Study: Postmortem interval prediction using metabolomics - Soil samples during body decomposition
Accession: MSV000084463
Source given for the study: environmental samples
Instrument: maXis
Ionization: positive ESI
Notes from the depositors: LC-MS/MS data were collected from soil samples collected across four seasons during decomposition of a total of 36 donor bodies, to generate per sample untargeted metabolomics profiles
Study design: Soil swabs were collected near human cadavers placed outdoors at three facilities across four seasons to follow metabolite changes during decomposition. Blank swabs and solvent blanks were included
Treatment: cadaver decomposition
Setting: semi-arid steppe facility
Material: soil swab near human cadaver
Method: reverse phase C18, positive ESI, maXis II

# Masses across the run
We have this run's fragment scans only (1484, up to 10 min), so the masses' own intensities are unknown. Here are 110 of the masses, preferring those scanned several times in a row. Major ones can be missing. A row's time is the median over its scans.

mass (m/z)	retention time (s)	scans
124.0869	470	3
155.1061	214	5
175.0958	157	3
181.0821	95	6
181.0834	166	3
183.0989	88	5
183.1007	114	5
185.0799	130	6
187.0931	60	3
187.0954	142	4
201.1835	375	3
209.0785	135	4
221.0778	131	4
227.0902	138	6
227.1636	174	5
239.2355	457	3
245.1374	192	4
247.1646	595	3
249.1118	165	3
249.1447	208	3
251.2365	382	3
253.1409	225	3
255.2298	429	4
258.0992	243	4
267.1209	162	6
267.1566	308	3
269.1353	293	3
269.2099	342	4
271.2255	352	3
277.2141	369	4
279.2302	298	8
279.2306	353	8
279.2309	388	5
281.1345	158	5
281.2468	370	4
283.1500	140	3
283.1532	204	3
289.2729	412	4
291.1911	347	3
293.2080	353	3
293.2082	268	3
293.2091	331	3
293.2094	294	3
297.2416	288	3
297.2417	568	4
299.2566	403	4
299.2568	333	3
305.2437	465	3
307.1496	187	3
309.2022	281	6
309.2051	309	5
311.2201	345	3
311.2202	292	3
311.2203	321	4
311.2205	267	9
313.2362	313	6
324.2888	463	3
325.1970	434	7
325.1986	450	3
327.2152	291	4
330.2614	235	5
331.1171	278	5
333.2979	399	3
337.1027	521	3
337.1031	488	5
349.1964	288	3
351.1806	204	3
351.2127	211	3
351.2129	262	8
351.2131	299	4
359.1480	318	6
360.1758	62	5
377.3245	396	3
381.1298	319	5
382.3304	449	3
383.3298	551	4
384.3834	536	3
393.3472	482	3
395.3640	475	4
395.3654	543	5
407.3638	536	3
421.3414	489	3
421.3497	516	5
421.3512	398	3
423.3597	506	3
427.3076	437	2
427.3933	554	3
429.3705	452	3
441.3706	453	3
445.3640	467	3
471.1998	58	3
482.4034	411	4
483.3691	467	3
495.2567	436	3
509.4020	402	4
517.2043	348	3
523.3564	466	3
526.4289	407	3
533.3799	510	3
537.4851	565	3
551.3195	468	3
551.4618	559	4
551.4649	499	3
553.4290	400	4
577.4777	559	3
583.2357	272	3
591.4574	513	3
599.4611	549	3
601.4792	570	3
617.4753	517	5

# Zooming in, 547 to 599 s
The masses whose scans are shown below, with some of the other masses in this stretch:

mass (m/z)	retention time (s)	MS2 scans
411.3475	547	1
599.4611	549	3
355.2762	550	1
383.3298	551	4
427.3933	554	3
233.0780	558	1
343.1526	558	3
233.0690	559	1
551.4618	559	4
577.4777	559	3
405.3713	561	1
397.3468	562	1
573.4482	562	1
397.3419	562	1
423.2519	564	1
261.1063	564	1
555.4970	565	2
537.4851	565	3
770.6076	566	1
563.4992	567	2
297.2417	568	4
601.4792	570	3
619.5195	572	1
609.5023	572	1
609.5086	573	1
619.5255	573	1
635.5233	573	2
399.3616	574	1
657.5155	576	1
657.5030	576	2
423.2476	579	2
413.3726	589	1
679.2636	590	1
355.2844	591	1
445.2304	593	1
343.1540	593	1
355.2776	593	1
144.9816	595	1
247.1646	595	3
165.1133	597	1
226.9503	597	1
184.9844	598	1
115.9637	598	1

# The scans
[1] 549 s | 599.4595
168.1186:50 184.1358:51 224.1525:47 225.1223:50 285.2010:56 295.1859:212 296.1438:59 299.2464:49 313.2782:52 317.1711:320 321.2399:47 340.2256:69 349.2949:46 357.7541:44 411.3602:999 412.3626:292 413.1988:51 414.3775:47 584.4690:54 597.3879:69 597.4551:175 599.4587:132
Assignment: Tentative composition C38H63O5+. A better scan would help confirm this.
Structure candidates for C38H62O5 [M+H]+, most likely first: 10% CCC(CCC(C)C1CCC2C3C(=O)C=C4CC(OC(=O)CCCCCCCC(=O)O)CCC4(C)C3CCC12C)C(C)C (in silico); 90% not listed
Fragment ions: m/z 317.1711 C19H25O4+; m/z 321.2399 C20H33O3+; m/z 349.2949 C19H41O5+; m/z 411.3602 C29H47O+

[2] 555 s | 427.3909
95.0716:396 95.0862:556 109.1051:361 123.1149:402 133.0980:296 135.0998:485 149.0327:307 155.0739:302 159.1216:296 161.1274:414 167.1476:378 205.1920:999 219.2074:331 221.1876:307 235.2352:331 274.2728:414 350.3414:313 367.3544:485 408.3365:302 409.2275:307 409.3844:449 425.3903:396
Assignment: Tentative composition C30H51O+. Some main peaks are unassigned, so the spectrum may be mixed.

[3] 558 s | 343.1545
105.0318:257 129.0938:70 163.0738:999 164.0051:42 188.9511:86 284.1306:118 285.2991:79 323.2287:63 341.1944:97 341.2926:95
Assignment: Likely Di(propylene glycol) dibenzoate, CC(COCC(C)OC(=O)c1ccccc1)OC(=O)c1ccccc1 (C20H22O5, [M+H]+).
Structure candidates for C20H22O5 [M+H]+, most likely first: 76% Di(propylene glycol) dibenzoate, CC(COCC(C)OC(=O)c1ccccc1)OC(=O)c1ccccc1; 24% not listed
Fragment ions: m/z 105.0318 C7H5O+ benzoyl; m/z 163.0738 C10H11O2+ from *CC(C)OC(=O)c1ccccc1

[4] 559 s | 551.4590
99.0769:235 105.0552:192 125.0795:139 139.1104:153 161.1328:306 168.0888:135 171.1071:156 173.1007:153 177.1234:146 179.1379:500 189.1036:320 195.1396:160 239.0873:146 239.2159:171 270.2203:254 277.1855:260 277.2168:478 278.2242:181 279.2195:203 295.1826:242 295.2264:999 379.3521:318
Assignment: Tentative composition C34H63O5+. A better scan would help confirm this. Some main peaks are unassigned, so the spectrum may be mixed.

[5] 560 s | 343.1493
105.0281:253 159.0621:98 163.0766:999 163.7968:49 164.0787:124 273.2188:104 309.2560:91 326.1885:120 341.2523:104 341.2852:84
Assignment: Likely Di(propylene glycol) dibenzoate, CC(COCC(C)OC(=O)c1ccccc1)OC(=O)c1ccccc1 (C20H22O5, [M+H]+). A better scan would help confirm this.
Structure candidates for C20H22O5 [M+H]+, most likely first: 76% Di(propylene glycol) dibenzoate, CC(COCC(C)OC(=O)c1ccccc1)OC(=O)c1ccccc1; 4% 3-(3-benzoyloxypropoxy)propyl benzoate, O=C(OCCCOCCCOC(=O)c1ccccc1)c1ccccc1; 3% 2-(2-benzoyloxypropoxy)propyl benzoate, CC(COC(=O)c1ccccc1)OCC(C)OC(=O)c1ccccc1; 17% not listed
Fragment ions: m/z 163.0766 C10H11O2+ from *CC(C)OC(=O)c1ccccc1

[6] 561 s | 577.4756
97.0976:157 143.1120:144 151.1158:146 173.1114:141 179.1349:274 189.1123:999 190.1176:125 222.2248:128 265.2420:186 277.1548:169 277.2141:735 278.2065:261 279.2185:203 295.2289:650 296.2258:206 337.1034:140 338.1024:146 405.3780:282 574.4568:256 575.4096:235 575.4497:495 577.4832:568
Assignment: Tentative composition C34H66NaO5+. This ion alone may not settle the call.

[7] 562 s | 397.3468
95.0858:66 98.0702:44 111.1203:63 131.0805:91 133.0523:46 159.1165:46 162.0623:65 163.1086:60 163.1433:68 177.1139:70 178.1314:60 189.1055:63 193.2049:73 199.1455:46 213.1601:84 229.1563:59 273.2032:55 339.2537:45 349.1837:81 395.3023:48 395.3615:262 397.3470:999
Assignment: Tentative composition C28H45O+. A better scan would help confirm this.

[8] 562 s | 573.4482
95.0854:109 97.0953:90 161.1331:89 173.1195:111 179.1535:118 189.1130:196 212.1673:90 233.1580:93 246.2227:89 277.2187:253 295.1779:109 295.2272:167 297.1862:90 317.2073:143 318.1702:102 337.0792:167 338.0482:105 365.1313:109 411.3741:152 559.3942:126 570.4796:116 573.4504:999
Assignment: Tentative composition C34H62NaO5+. This ion alone may not settle the call.

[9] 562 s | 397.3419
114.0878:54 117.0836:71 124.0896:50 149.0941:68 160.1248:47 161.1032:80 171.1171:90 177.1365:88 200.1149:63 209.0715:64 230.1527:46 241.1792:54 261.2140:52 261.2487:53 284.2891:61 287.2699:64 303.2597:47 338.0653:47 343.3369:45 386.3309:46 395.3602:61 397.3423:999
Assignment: Tentative composition C28H45O+. A better scan would help confirm this.

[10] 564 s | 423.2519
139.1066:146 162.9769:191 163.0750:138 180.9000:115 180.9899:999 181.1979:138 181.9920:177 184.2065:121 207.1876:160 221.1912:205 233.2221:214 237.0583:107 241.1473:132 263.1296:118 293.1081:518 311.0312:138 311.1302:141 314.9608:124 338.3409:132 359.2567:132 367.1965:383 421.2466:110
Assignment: Tentative composition C20H40O7P+. A better scan would help confirm this.

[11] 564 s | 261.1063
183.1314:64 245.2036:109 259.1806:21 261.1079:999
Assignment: Tentative composition C13H18NaO4+. This ion alone may not settle the call.

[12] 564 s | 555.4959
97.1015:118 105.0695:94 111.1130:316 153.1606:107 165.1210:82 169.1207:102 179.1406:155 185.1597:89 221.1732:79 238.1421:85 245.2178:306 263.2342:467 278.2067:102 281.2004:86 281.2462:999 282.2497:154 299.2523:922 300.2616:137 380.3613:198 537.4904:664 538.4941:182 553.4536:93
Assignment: Tentative composition C34H67O5+.
Fragment ions: m/z 97.1015 C7H13+; m/z 105.0695 C8H9+; m/z 169.1207 C10H17O2+; m/z 221.1732 C11H25O4+; m/z 263.2342 C18H31O+; m/z 281.2462 C18H33O2+; m/z 537.4904 C34H65O4+ (H2O lost)

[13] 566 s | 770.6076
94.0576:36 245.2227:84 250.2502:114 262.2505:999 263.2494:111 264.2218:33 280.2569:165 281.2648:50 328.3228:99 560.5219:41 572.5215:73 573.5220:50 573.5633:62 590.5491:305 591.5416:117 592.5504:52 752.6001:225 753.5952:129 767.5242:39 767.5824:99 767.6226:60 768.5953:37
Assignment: Likely the lipid HexCer 38:2;O3 (C44H83NO9, [M+H]+).
Fragment ions: m/z 250.2502 C17H32N+; m/z 262.2505 C18H32N+; m/z 328.3228 C20H42NO2+; m/z 560.5219 C33H70NO5+; m/z 572.5215 C34H70NO5+; m/z 573.5220 C38H69O3+; m/z 573.5633 C39H73O2+; m/z 590.5491 C38H72NO3+; m/z 592.5504 C41H70NO+; m/z 752.6001 C44H82NO8+ (H2O lost); m/z 753.5952 C44H81O9+ (NH3 lost)

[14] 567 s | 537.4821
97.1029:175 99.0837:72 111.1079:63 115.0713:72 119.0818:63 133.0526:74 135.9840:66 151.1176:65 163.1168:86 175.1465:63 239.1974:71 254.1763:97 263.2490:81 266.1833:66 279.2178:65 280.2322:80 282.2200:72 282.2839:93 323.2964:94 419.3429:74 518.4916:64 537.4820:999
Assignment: Small ions: 97.1029 C7H13+. No formula scored well. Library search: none.

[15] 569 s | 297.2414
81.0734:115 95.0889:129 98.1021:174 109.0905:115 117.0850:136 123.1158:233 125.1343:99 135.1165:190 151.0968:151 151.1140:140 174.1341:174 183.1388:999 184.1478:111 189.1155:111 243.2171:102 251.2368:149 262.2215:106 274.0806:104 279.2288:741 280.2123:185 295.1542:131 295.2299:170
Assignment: Tentative composition C18H33O3+. Likely class: Fatty Acyls.
Fragment ions: m/z 123.1158 C9H15+; m/z 125.1343 C9H17+; m/z 135.1165 C10H15+; m/z 183.1388 C11H19O2+; m/z 251.2368 C17H31O+ (CH2O2 lost); m/z 279.2288 C18H31O2+ (H2O lost)

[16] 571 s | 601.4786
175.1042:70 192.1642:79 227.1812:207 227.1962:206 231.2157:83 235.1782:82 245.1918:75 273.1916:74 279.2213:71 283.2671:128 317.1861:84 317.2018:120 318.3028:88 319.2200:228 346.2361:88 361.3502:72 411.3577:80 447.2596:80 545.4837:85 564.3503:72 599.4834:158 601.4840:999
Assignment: Tentative composition C36H66NaO5+. This ion alone may not settle the call.

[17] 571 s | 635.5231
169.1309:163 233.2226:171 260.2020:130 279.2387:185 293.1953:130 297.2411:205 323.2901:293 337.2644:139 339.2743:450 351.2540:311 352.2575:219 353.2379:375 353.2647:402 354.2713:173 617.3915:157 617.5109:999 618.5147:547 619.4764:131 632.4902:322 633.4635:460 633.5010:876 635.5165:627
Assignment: Tentative composition C39H71O6+. A better scan would help confirm this. Some main peaks are unassigned, so the spectrum may be mixed.

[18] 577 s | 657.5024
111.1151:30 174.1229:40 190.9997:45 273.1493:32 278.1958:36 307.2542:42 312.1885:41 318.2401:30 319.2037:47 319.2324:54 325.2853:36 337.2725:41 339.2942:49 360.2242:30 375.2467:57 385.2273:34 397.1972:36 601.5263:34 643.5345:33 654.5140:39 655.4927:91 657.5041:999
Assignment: Tentative composition C39H70NaO6+. This ion alone may not settle the call.

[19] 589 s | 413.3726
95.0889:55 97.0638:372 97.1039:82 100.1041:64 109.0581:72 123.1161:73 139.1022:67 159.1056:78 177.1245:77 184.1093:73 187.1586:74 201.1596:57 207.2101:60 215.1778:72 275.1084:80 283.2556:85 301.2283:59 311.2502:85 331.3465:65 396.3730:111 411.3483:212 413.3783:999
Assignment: Tentative composition C29H49O+. A better scan would help confirm this.

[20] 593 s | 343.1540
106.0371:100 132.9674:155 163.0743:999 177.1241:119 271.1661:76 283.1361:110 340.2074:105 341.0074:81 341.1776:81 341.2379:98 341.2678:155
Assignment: [M+H]+ of C20H22O5; best candidate, uncertain: Di(propylene glycol) dibenzoate, CC(COCC(C)OC(=O)c1ccccc1)OC(=O)c1ccccc1. Likely class: Benzene and substituted derivatives. A better scan would help confirm this.
Structure candidates for C20H22O5 [M+H]+, most likely first: 57% Di(propylene glycol) dibenzoate, CC(COCC(C)OC(=O)c1ccccc1)OC(=O)c1ccccc1; 10% 2-(2-benzoyloxypropoxy)propyl benzoate, CC(COC(=O)c1ccccc1)OCC(C)OC(=O)c1ccccc1; 9% 3-(3-benzoyloxypropoxy)propyl benzoate, O=C(OCCCOCCCOC(=O)c1ccccc1)c1ccccc1; 8% 2-(1-benzoyloxypropan-2-yloxy)propyl benzoate, CC(COC(=O)c1ccccc1)OC(C)COC(=O)c1ccccc1; 16% not listed
Fragment ions: m/z 163.0743 C10H11O2+; m/z 271.1661 C18H23O2+ (C2O3 lost); m/z 283.1361 C18H19O3+ (C2H4O2 lost)

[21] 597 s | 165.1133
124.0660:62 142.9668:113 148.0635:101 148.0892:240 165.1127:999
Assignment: Tentative composition C8H13N4+. A better scan would help confirm this.

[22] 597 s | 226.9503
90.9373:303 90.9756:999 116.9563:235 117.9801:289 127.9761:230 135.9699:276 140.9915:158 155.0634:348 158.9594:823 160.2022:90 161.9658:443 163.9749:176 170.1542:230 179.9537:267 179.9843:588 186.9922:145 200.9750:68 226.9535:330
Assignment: Reads as salt cluster ion. A better scan would help confirm this.

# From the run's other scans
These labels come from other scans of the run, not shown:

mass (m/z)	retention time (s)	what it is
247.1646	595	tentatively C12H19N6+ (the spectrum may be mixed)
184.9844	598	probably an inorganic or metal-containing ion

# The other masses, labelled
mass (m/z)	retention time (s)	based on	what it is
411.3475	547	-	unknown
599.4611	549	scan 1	tentatively C38H63O5+
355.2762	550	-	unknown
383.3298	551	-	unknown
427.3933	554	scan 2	tentatively C30H51O+ (the spectrum may be mixed)
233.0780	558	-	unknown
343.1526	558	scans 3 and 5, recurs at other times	likely Di(propylene glycol) dibenzoate, C20H22O5 [M+H]+, usually a lab contaminant (perhaps background, or a peak's tail)
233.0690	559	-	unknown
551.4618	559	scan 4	tentatively C34H63O5+ (the spectrum may be mixed)
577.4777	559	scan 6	tentatively C34H66NaO5+
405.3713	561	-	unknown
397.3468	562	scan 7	tentatively C28H45O+
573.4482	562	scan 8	tentatively C34H62NaO5+
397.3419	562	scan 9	tentatively C28H45O+
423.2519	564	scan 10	tentatively C20H40O7P+
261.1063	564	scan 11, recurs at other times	tentatively C13H18NaO4+ (perhaps background, or a peak's tail)
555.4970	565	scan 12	tentatively C34H67O5+
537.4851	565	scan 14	unknown
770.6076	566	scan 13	likely HexCer 38:2;O3, C44H83NO9 [M+H]+
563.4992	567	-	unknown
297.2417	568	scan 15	tentatively C18H33O3+
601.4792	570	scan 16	tentatively C36H66NaO5+
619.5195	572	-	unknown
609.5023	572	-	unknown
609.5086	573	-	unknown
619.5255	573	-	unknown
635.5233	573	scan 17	tentatively C39H71O6+ (the spectrum may be mixed)
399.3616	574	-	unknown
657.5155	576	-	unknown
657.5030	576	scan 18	tentatively C39H70NaO6+
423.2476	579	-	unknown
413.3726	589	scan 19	tentatively C29H49O+
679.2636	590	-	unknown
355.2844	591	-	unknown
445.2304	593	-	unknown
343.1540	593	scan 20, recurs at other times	tentatively Di(propylene glycol) dibenzoate, C20H22O5 [M+H]+, usually a lab contaminant (perhaps background, or a peak's tail)
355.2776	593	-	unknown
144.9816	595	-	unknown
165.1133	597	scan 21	tentatively C8H13N4+
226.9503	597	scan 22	probably a salt cluster ion
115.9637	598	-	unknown